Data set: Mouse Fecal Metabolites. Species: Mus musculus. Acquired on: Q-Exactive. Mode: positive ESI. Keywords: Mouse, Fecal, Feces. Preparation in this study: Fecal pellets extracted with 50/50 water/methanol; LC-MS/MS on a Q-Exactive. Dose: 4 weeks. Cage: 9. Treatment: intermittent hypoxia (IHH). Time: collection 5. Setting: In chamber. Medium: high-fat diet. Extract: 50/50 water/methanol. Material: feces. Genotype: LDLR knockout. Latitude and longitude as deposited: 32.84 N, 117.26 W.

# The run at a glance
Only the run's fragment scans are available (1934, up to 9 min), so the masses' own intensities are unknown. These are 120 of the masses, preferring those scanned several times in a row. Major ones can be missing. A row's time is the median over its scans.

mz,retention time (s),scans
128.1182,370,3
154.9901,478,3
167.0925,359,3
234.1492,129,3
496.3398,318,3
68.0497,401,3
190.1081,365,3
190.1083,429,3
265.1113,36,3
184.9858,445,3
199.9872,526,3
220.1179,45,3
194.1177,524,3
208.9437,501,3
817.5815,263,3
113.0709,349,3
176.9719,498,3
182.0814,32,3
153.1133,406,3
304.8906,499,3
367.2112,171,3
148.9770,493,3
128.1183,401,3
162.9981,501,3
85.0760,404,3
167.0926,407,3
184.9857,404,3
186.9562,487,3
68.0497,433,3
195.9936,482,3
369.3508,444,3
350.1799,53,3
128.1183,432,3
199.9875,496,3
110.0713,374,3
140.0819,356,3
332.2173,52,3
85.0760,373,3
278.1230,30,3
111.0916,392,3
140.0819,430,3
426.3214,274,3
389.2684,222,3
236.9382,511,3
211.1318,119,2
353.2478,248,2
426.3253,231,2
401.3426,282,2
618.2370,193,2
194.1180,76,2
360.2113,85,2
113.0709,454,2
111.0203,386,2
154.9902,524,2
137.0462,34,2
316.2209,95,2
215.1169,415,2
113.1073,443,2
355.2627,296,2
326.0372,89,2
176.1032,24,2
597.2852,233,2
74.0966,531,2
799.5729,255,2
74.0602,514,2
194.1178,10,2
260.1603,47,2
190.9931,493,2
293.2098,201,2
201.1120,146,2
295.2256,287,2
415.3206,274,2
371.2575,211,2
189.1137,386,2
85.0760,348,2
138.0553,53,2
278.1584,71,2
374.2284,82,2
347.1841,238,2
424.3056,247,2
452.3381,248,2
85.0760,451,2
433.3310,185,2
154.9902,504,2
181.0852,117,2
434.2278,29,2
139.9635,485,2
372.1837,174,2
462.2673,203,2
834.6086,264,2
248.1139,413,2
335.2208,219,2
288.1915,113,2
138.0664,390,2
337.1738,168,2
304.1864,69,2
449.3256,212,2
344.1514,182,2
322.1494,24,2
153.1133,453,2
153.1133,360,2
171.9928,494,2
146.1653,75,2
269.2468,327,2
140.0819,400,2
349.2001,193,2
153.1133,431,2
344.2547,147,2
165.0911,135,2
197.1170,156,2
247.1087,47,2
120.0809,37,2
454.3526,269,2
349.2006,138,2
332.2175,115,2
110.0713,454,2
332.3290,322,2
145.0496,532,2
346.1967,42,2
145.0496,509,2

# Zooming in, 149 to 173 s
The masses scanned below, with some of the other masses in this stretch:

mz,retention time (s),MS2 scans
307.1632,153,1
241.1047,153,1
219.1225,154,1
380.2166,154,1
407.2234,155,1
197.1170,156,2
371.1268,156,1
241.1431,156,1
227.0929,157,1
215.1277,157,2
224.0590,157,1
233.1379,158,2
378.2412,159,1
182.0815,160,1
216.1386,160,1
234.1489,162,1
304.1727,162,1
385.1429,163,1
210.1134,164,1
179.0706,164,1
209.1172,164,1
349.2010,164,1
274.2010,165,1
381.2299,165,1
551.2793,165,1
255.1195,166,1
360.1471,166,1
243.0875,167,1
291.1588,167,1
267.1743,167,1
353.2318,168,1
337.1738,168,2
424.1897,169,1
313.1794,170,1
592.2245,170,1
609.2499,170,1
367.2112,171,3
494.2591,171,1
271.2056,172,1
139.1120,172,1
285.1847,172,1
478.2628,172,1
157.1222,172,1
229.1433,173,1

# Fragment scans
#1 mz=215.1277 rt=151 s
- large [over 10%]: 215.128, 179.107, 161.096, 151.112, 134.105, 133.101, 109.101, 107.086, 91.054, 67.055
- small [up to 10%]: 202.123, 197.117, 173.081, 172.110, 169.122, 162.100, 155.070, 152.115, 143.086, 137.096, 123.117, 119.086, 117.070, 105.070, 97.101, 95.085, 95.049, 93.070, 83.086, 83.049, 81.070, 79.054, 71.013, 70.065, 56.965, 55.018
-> The ion is C11H19O4+. Confidence 1.00.
Peak formulas, by exact mass:
67.055: C5H7+ (C6H12O4 lost)
71.013: C3H3O2+ (C8H16O2 lost)
81.070: C6H9+ (C5H10O4 lost)
83.086: C6H11+ (C5H8O4 lost)
91.054: C7H7+
93.070: C7H9+ (C4H10O4 lost)
105.070: C8H9+
107.086: C8H11+ (C3H8O4 lost)
109.101: C8H13+ (C3H6O4 lost)
119.086: C9H11+
123.117: C9H15+ (C2H4O4 lost)
133.101: C10H13+
143.086: C11H11+
151.112: C10H15O+ (CH2O2 + H2O lost)
161.096: C11H13O+ (3 H2O lost)
169.122: C10H17O2+ (CH2O2 lost)
179.107: C11H15O2+ (2 H2O lost)
197.117: C11H17O3+ (H2O lost)
215.128: C11H19O4+ (precursor)

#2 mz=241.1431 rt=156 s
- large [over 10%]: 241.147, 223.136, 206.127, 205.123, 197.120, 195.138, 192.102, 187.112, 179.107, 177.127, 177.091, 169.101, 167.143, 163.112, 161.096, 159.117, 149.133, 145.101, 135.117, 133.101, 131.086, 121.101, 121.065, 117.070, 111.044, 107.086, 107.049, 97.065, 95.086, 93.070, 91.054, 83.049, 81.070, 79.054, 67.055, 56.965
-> Likely formula C13H20O4 ([M+H]+, ion C13H21O4+). Confidence 0.79.
Peak formulas, by exact mass:
67.055: C5H7+ (C8H14O4 lost)
79.054: C6H7+ (C7H14O4 lost)
81.070: C6H9+ (C7H12O4 lost)
83.049: C5H7O+ (C8H14O3 lost)
91.054: C7H7+ (C6H14O4 lost)
93.070: C7H9+ (C6H12O4 lost)
95.086: C7H11+ (C6H10O4 lost)
97.065: C6H9O+ (C7H12O3 lost)
107.049: C7H7O+ (C6H14O3 lost)
107.086: C8H11+ (C5H10O4 lost)
111.044: C6H7O2+ (C7H14O2 lost)
117.070: C9H9+
121.065: C8H9O+ (C5H12O3 lost)
131.086: C10H11+
133.101: C10H13+ (C3H8O4 lost)
135.117: C10H15+ (C3H6O4 lost)
145.101: C11H13+
149.133: C11H17+ (C2H4O4 lost)
159.117: C12H15+
161.096: C11H13O+
163.112: C11H15O+ (C2H6O3 lost)
167.143: C11H19O+ (C2H2O3 lost)
169.101: C13H13+
177.091: C11H13O2+
177.127: C12H17O+ (CH2O2 + H2O lost)
179.107: C11H15O2+ (C2H6O2 lost)
187.112: C13H15O+ (3 H2O lost)
195.138: C12H19O2+ (CH2O2 lost)
205.123: C13H17O2+ (2 H2O lost)

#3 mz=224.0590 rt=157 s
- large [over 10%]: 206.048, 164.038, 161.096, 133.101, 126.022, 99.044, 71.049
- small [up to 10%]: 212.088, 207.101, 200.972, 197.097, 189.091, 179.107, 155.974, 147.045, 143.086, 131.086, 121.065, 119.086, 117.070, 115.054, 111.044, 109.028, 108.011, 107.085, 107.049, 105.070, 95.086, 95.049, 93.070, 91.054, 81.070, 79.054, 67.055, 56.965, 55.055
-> Likely formula C7H13NO5S ([M+H]+, ion C7H14NO5S+). Confidence 0.98.
Candidates for C7H13NO5S [M+H]+, with the chance of each:
2-(4-oxopentanoylamino)ethanesulfonic acid, CC(=O)CCC(=O)NCCS(=O)(=O)O (in silico) 0.13
not listed 0.87
Peak formulas, by exact mass:
67.055: C5H7+ (C2H7NO5S lost)
71.049: C4H7O+ (C3H7NO4S lost)
79.054: C6H7+
81.070: C6H9+ (CH5NO5S lost)
91.054: C7H7+
93.070: C7H9+
95.049: C6H7O+
99.044: C5H7O2+ (C2H7NO3S lost)
107.049: C7H7O+
108.011: C2H6NO2S+ (C5H8O3 lost)
109.028: C6H5O2+
111.044: C6H7O2+
126.022: C2H8NO3S+ (C5H6O2 lost)
164.038: C5H10NO3S+ (C2H4O2 lost)
206.048: C7H12NO4S+ (H2O lost)

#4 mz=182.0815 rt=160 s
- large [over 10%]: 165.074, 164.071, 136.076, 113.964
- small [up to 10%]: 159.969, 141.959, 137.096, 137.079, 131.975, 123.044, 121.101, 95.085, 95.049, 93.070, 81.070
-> Likely formula C9H11NO3 ([M+H]+, ion C9H12NO3+). Confidence 0.90.
Peak formulas, by exact mass:
136.076: C8H10NO+ (CH2O2 lost)
164.071: C9H10NO2+ (H2O lost)

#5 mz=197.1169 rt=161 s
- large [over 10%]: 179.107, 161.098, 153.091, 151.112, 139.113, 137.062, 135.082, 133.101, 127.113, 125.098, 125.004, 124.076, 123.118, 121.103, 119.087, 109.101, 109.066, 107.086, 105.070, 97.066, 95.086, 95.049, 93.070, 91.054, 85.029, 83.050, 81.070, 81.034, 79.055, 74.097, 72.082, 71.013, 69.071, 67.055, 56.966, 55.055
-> The ion is C11H17O3+. Confidence 0.99.
Peak formulas, by exact mass:
55.055: C4H7+ (C7H10O3 lost)
67.055: C5H7+ (C6H10O3 lost)
69.071: C5H9+ (C6H8O3 lost)
71.013: C3H3O2+ (C8H14O lost)
79.055: C6H7+ (C5H10O3 lost)
81.034: C5H5O+ (C6H12O2 lost)
81.070: C6H9+ (C5H8O3 lost)
83.050: C5H7O+ (C6H10O2 lost)
85.029: C4H5O2+ (C7H12O lost)
91.054: C7H7+ (C4H10O3 lost)
93.070: C7H9+ (C4H8O3 lost)
95.049: C6H7O+ (C5H10O2 lost)
95.086: C7H11+ (C4H6O3 lost)
97.066: C6H9O+ (C5H8O2 lost)
105.070: C8H9+ (C3H8O3 lost)
107.086: C8H11+ (C3H6O3 lost)
109.066: C7H9O+ (C4H8O2 lost)
109.101: C8H13+ (C3H4O3 lost)
133.101: C10H13+ (CH2O2 + H2O lost)
151.112: C10H15O+ (CH2O2 lost)
153.091: C9H13O2+ (C2H4O lost)
179.107: C11H15O2+ (H2O lost)

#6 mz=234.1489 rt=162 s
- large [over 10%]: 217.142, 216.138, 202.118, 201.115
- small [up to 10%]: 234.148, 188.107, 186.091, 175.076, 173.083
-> The ion is C14H20NO2+. Confidence 1.00. Class: Indoles and derivatives.
Peak formulas, by exact mass:
188.107: C12H14NO+ (C2H6O lost)
216.138: C14H18NO+ (H2O lost)
234.148: C14H20NO2+ (precursor)

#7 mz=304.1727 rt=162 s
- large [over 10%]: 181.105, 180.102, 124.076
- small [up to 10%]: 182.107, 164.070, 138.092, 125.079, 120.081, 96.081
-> Tentative composition C17H23N2O3+. The selected precursor is its M+1 isotope peak. Confidence 0.61.

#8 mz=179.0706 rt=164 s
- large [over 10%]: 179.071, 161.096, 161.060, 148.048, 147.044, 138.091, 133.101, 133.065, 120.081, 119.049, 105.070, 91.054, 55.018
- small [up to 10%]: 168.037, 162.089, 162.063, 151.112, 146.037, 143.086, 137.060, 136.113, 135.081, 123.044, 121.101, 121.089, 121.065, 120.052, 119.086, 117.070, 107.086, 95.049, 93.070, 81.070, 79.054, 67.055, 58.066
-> Neutral formula C10H10O3 ([M+H]+); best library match Coniferyl aldehyde, SMILES COc1cc(C=CC=O)ccc1O.
Peak formulas, by exact mass:
55.018: C3H3O+ (C7H8O2 lost)
67.055: C5H7+ (C5H4O3 lost)
79.054: C6H7+ (C4H4O3 lost)
91.054: C7H7+ benzyl/tropylium
93.070: C7H9+ (C3H2O3 lost)
95.049: C6H7O+ (C4H4O2 lost)
105.070: C8H9+ (C2H2O3 lost)
119.049: C8H7O+ (C2H4O2 lost)
121.065: C8H9O+ (C2H2O2 lost)
123.044: C7H7O2+ from *c1ccc(O)c(OC)c1
133.065: C9H9O+ (CH2O2 lost)
135.081: C9H11O+ (CO2 lost)
137.060: C8H9O2+ (C2H2O lost)
147.044: C9H7O2+ coumaroyl acylium
161.060: C10H9O2+ (H2O lost)
179.071: C10H11O3+ (precursor)

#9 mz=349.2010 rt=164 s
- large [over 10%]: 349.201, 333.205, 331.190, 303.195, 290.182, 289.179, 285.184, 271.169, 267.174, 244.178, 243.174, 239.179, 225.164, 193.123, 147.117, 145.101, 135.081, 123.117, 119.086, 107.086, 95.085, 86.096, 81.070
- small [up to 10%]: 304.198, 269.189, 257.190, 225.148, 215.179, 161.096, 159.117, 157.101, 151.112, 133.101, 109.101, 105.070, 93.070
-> Precursor ion composition C20H29O5+; no structure assigned.
Peak formulas, by exact mass:
81.070: C6H9+
93.070: C7H9+
95.085: C7H11+
105.070: C8H9+
107.086: C8H11+
109.101: C8H13+
119.086: C9H11+
123.117: C9H15+
133.101: C10H13+
135.081: C9H11O+
145.101: C11H13+
147.117: C11H15+
151.112: C10H15O+ (C10H14O4 lost)
157.101: C12H13+ (C8H16O5 lost)
159.117: C12H15+ (C8H14O5 lost)
161.096: C11H13O+ (C9H16O4 lost)
193.123: C12H17O2+ (C8H12O3 lost)
215.179: C16H23+ (C4H6O5 lost)
225.148: C13H21O3+ (C7H8O2 lost)
225.164: C17H21+ (C3H8O5 lost)
239.179: C18H23+ (C2H6O5 lost)
243.174: C17H23O+ (C3H6O4 lost)
257.190: C18H25O+ (C2H4O4 lost)
267.174: C19H23O+
269.189: C19H25O+ (CH4O4 lost)
271.169: C18H23O2+ (C2H6O3 lost)
285.184: C19H25O2+ (CH2O2 + H2O lost)
289.179: C18H25O3+ (C2H4O2 lost)
303.195: C19H27O3+ (CH2O2 lost)
331.190: C20H27O4+ (H2O lost)
349.201: C20H29O5+ (precursor)

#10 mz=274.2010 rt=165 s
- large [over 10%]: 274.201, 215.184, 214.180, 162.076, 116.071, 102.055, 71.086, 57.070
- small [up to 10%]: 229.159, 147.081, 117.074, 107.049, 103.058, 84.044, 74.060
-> Likely formula C14H27NO4 ([M+H]+, ion C14H28NO4+). Confidence 0.89.
Peak formulas, by exact mass:
57.070: C4H9+
71.086: C5H11+
84.044: C4H6NO+ (C10H22O3 lost)
102.055: C4H8NO2+ (C10H20O2 lost)
116.071: C5H10NO2+ (C9H18O2 lost)
162.076: C6H12NO4+ (C8H16 lost)
214.180: C12H24NO2+ (C2H4O2 lost)
274.201: C14H28NO4+ (precursor)

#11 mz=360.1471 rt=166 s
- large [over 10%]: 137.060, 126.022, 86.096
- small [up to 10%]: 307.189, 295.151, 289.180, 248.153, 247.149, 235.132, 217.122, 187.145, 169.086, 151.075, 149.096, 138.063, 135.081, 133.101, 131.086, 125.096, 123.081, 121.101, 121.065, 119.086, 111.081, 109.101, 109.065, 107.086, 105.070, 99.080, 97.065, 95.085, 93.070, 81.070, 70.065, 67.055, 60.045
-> Likely formula C16H25NO6S ([M+H]+, ion C16H26NO6S+). Confidence 0.93.
Candidates for C16H25NO6S [M+H]+, with the chance of each:
COc1cc(CCCCCCC(=O)NCCS(=O)(=O)O)ccc1O (in silico) 0.19
not listed 0.81
Peak formulas, by exact mass:
70.065: C4H8N+
81.070: C6H9+
86.096: C5H12N+
93.070: C7H9+
95.085: C7H11+
99.080: C6H11O+
105.070: C8H9+
107.086: C8H11+
109.065: C7H9O+
109.101: C8H13+
111.081: C7H11O+
119.086: C9H11+
121.065: C8H9O+
123.081: C8H11O+
126.022: C2H8NO3S+
131.086: C10H11+
133.101: C10H13+
135.081: C9H11O+
137.060: C8H9O2+
151.075: C9H11O2+
169.086: C9H13O3+ (C7H13NO3S lost)
217.122: C14H17O2+
235.132: C14H19O3+ (C2H7NO3S lost)

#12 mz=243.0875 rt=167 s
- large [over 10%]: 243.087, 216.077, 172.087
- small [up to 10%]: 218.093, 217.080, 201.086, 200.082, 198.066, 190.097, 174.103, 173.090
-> lumichrome, C12H10N4O2, [M+H]+, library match (level 2). SMILES Cc1cc2nc3nc(O)nc(O)c3nc2cc1C.
Peak formulas, by exact mass:
172.087: C10H10N3+ (C2HNO2 lost)
198.066: C11H8N3O+ (CH3NO lost)
200.082: C11H10N3O+ (HNCO lost)
216.077: C11H10N3O2+ (HCN lost)
243.087: C12H11N4O2+ (precursor)

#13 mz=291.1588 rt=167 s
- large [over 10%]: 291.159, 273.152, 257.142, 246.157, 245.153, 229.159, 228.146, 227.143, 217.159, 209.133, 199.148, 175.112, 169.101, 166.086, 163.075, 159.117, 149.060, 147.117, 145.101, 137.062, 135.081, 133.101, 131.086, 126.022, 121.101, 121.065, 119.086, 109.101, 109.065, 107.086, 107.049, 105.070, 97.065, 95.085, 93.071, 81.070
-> The ion is C17H23O4+. Confidence 1.00.
Peak formulas, by exact mass:
81.070: C6H9+
93.071: C7H9+ (C10H14O4 lost)
95.085: C7H11+ (C10H12O4 lost)
97.065: C6H9O+ (C11H14O3 lost)
105.070: C8H9+ (C9H14O4 lost)
107.049: C7H7O+ (C10H16O3 lost)
107.086: C8H11+ (C9H12O4 lost)
109.065: C7H9O+ (C10H14O3 lost)
109.101: C8H13+ (C9H10O4 lost)
119.086: C9H11+ (C8H12O4 lost)
121.065: C8H9O+ (C9H14O3 lost)
131.086: C10H11+ (C7H12O4 lost)
133.101: C10H13+ (C7H10O4 lost)
135.081: C9H11O+ (C8H12O3 lost)
145.101: C11H13+ (C6H10O4 lost)
147.117: C11H15+ (C6H8O4 lost)
149.060: C9H9O2+ (C8H14O2 lost)
159.117: C12H15+ (C5H8O4 lost)
163.075: C10H11O2+ (C7H12O2 lost)
169.101: C13H13+ (C4H10O4 lost)
175.112: C12H15O+ (C5H8O3 lost)
199.148: C15H19+ (C2H4O4 lost)
209.133: C16H17+
217.159: C15H21O+ (C2H2O3 lost)
227.143: C16H19O+ (CH2O2 + H2O lost)
229.159: C16H21O+ (CH2O3 lost)
245.153: C16H21O2+ (CH2O2 lost)
291.159: C17H23O4+ (precursor)

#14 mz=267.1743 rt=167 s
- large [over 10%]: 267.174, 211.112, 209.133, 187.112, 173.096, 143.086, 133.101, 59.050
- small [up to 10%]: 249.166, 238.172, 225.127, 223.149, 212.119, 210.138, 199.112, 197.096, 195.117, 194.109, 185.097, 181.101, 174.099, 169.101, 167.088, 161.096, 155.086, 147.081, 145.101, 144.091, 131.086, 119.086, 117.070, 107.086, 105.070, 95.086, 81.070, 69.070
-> The ion is C19H23O+. Confidence 0.99.
Peak formulas, by exact mass:
59.050: C3H7O+
69.070: C5H9+ (C14H14O lost)
81.070: C6H9+ (C13H14O lost)
95.086: C7H11+ (C12H12O lost)
105.070: C8H9+ (C11H14O lost)
107.086: C8H11+ (C11H12O lost)
117.070: C9H9+ (C10H14O lost)
119.086: C9H11+ (C10H12O lost)
131.086: C10H11+ (C9H12O lost)
133.101: C10H13+ (C9H10O lost)
143.086: C11H11+ (C8H12O lost)
145.101: C11H13+ (C8H10O lost)
147.081: C10H11O+ (C9H12 lost)
155.086: C12H11+ (C7H12O lost)
161.096: C11H13O+ (C8H10 lost)
169.101: C13H13+ (C6H10O lost)
173.096: C12H13O+ (C7H10 lost)
181.101: C14H13+ (C5H10O lost)
185.097: C13H13O+ (C6H10 lost)
187.112: C13H15O+ (C6H8 lost)
195.117: C15H15+ (C4H8O lost)
197.096: C14H13O+ (C5H10 lost)
199.112: C14H15O+ (C5H8 lost)
209.133: C16H17+ (C3H6O lost)
211.112: C15H15O+ (C4H8 lost)
223.149: C17H19+ (C2H4O lost)
225.127: C16H17O+ (C3H6 lost)
267.174: C19H23O+ (precursor)

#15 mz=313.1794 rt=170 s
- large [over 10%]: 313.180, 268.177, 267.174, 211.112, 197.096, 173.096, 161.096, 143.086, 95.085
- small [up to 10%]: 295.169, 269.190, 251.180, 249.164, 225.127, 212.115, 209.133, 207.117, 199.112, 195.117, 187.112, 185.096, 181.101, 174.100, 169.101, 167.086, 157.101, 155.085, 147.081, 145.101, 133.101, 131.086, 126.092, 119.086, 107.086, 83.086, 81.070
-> The ion is C20H25O3+. Confidence 1.00.
Peak formulas, by exact mass:
81.070: C6H9+
83.086: C6H11+
95.085: C7H11+
107.086: C8H11+
119.086: C9H11+ (C11H14O3 lost)
131.086: C10H11+ (C10H14O3 lost)
133.101: C10H13+ (C10H12O3 lost)
143.086: C11H11+ (C9H14O3 lost)
145.101: C11H13+ (C9H12O3 lost)
147.081: C10H11O+ (C10H14O2 lost)
155.085: C12H11+ (C8H14O3 lost)
161.096: C11H13O+ (C9H12O2 lost)
173.096: C12H13O+ (C8H12O2 lost)
185.096: C13H13O+ (C7H12O2 lost)
187.112: C13H15O+ (C7H10O2 lost)
195.117: C15H15+ (C5H10O3 lost)
197.096: C14H13O+ (C6H12O2 lost)
199.112: C14H15O+ (C6H10O2 lost)
209.133: C16H17+ (C4H8O3 lost)
211.112: C15H15O+ (C5H10O2 lost)
225.127: C16H17O+ (C4H8O2 lost)
249.164: C19H21+ (CH2O2 + H2O lost)
251.180: C19H23+ (CH2O3 lost)
267.174: C19H23O+ (CH2O2 lost)
269.190: C19H25O+ (CO2 lost)
313.180: C20H25O3+ (precursor)

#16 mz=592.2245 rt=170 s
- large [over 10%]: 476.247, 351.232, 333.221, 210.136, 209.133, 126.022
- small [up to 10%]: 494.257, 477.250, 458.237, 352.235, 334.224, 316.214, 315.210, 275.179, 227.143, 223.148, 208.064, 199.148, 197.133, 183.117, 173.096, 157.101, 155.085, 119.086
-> The ion is C26H42NO10S2+. Confidence 0.90.
Peak formulas, by exact mass:
119.086: C9H11+
126.022: C2H8NO3S+
199.148: C15H19+
209.133: C16H17+
227.143: C16H19O+
315.210: C24H27+
333.221: C24H29O+
351.232: C24H31O2+

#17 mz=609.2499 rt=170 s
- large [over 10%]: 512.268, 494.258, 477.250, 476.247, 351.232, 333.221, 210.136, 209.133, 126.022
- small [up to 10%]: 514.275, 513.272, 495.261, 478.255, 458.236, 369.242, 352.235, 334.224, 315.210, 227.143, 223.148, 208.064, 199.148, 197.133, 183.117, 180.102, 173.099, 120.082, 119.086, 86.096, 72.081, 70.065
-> Likely formula C26H41NO10S2 ([M+NH4]+, ion C26H45N2O10S2+). Confidence 0.93. Class: Steroids and steroid derivatives.
Peak formulas, by exact mass:
86.096: C5H12N+
119.086: C9H11+
126.022: C2H8NO3S+
199.148: C15H19+
227.143: C16H19O+
494.258: C23H44NO6S2+ (C3HNO4 lost)
512.268: C26H42NO7S+ (H3NO3S lost)

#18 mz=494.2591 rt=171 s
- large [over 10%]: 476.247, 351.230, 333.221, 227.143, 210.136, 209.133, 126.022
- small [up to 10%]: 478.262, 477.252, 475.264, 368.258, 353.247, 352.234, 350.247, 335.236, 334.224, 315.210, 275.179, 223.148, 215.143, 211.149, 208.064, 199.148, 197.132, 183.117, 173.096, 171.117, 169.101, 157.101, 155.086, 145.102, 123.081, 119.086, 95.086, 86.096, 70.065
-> The ion is C26H40NO6S+. Confidence 0.97.
Peak formulas, by exact mass:
70.065: C4H8N+
86.096: C5H12N+
95.086: C7H11+
119.086: C9H11+
123.081: C8H11O+
126.022: C2H8NO3S+
145.102: C11H13+
155.086: C12H11+
157.101: C12H13+
169.101: C13H13+
171.117: C13H15+
173.096: C12H13O+
183.117: C14H15+
197.132: C15H17+
199.148: C15H19+
208.064: C7H14NO4S+
209.133: C16H17+
211.149: C16H19+
215.143: C15H19O+
223.148: C17H19+
227.143: C16H19O+
315.210: C24H27+
333.221: C24H29O+
335.236: C24H31O+
350.247: C24H32NO+
351.230: C24H31O2+
353.247: C24H33O2+ (C2H7NO4S lost)
368.258: C24H34NO2+ (C2H6O4S lost)
476.247: C26H38NO5S+ (H2O lost)

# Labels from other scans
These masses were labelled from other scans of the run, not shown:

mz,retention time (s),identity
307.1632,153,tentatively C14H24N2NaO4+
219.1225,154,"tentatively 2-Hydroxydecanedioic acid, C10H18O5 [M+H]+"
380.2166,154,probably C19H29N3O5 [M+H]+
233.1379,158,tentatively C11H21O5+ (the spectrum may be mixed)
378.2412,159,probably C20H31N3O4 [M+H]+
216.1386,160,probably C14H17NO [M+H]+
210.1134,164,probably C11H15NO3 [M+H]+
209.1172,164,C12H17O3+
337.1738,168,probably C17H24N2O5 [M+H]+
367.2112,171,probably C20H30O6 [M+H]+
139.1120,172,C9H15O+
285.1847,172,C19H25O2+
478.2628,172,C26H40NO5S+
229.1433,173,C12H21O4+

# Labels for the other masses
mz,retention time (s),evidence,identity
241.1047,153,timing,probably [M+Na]+ of the molecule that gives 219.1225 (tentatively 2-Hydroxydecanedioic acid)
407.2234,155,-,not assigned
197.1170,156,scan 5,C11H17O3+
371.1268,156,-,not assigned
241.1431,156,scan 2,probably C13H20O4 [M+H]+
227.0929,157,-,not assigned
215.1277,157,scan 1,C11H19O4+
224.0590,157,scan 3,probably C7H13NO5S [M+H]+
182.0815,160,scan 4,probably C9H11NO3 [M+H]+
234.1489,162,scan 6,C14H20NO2+
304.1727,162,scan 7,perhaps an isotope peak of C17H23N2O3+
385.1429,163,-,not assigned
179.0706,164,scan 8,"putatively Coniferyl aldehyde, C10H10O3 [M+H]+"
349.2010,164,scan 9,C20H29O5+
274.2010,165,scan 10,probably C14H27NO4 [M+H]+
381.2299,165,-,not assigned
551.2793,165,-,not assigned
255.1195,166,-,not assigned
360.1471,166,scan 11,probably C16H25NO6S [M+H]+
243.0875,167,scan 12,"putatively lumichrome, C12H10N4O2 [M+H]+"
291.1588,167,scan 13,C17H23O4+
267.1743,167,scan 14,C19H23O+
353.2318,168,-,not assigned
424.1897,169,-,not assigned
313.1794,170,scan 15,C20H25O3+
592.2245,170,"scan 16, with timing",probably [M+H]+ of the molecule that gives 609.2499 (C26H41NO10S2)
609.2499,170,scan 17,probably C26H41NO10S2 [M+NH4]+
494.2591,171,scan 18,C26H40NO6S+
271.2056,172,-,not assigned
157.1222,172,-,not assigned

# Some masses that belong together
- At 154 s, 2 masses probably come from one molecule, tentatively 2-Hydroxydecanedioic acid (C10H18O5): 219.1225 [M+H]+ and 241.1047 [M+Na]+.
- At 170 s, 2 masses probably come from one molecule, C26H41NO10S2: 609.2499 [M+NH4]+ and 592.2245 [M+H]+.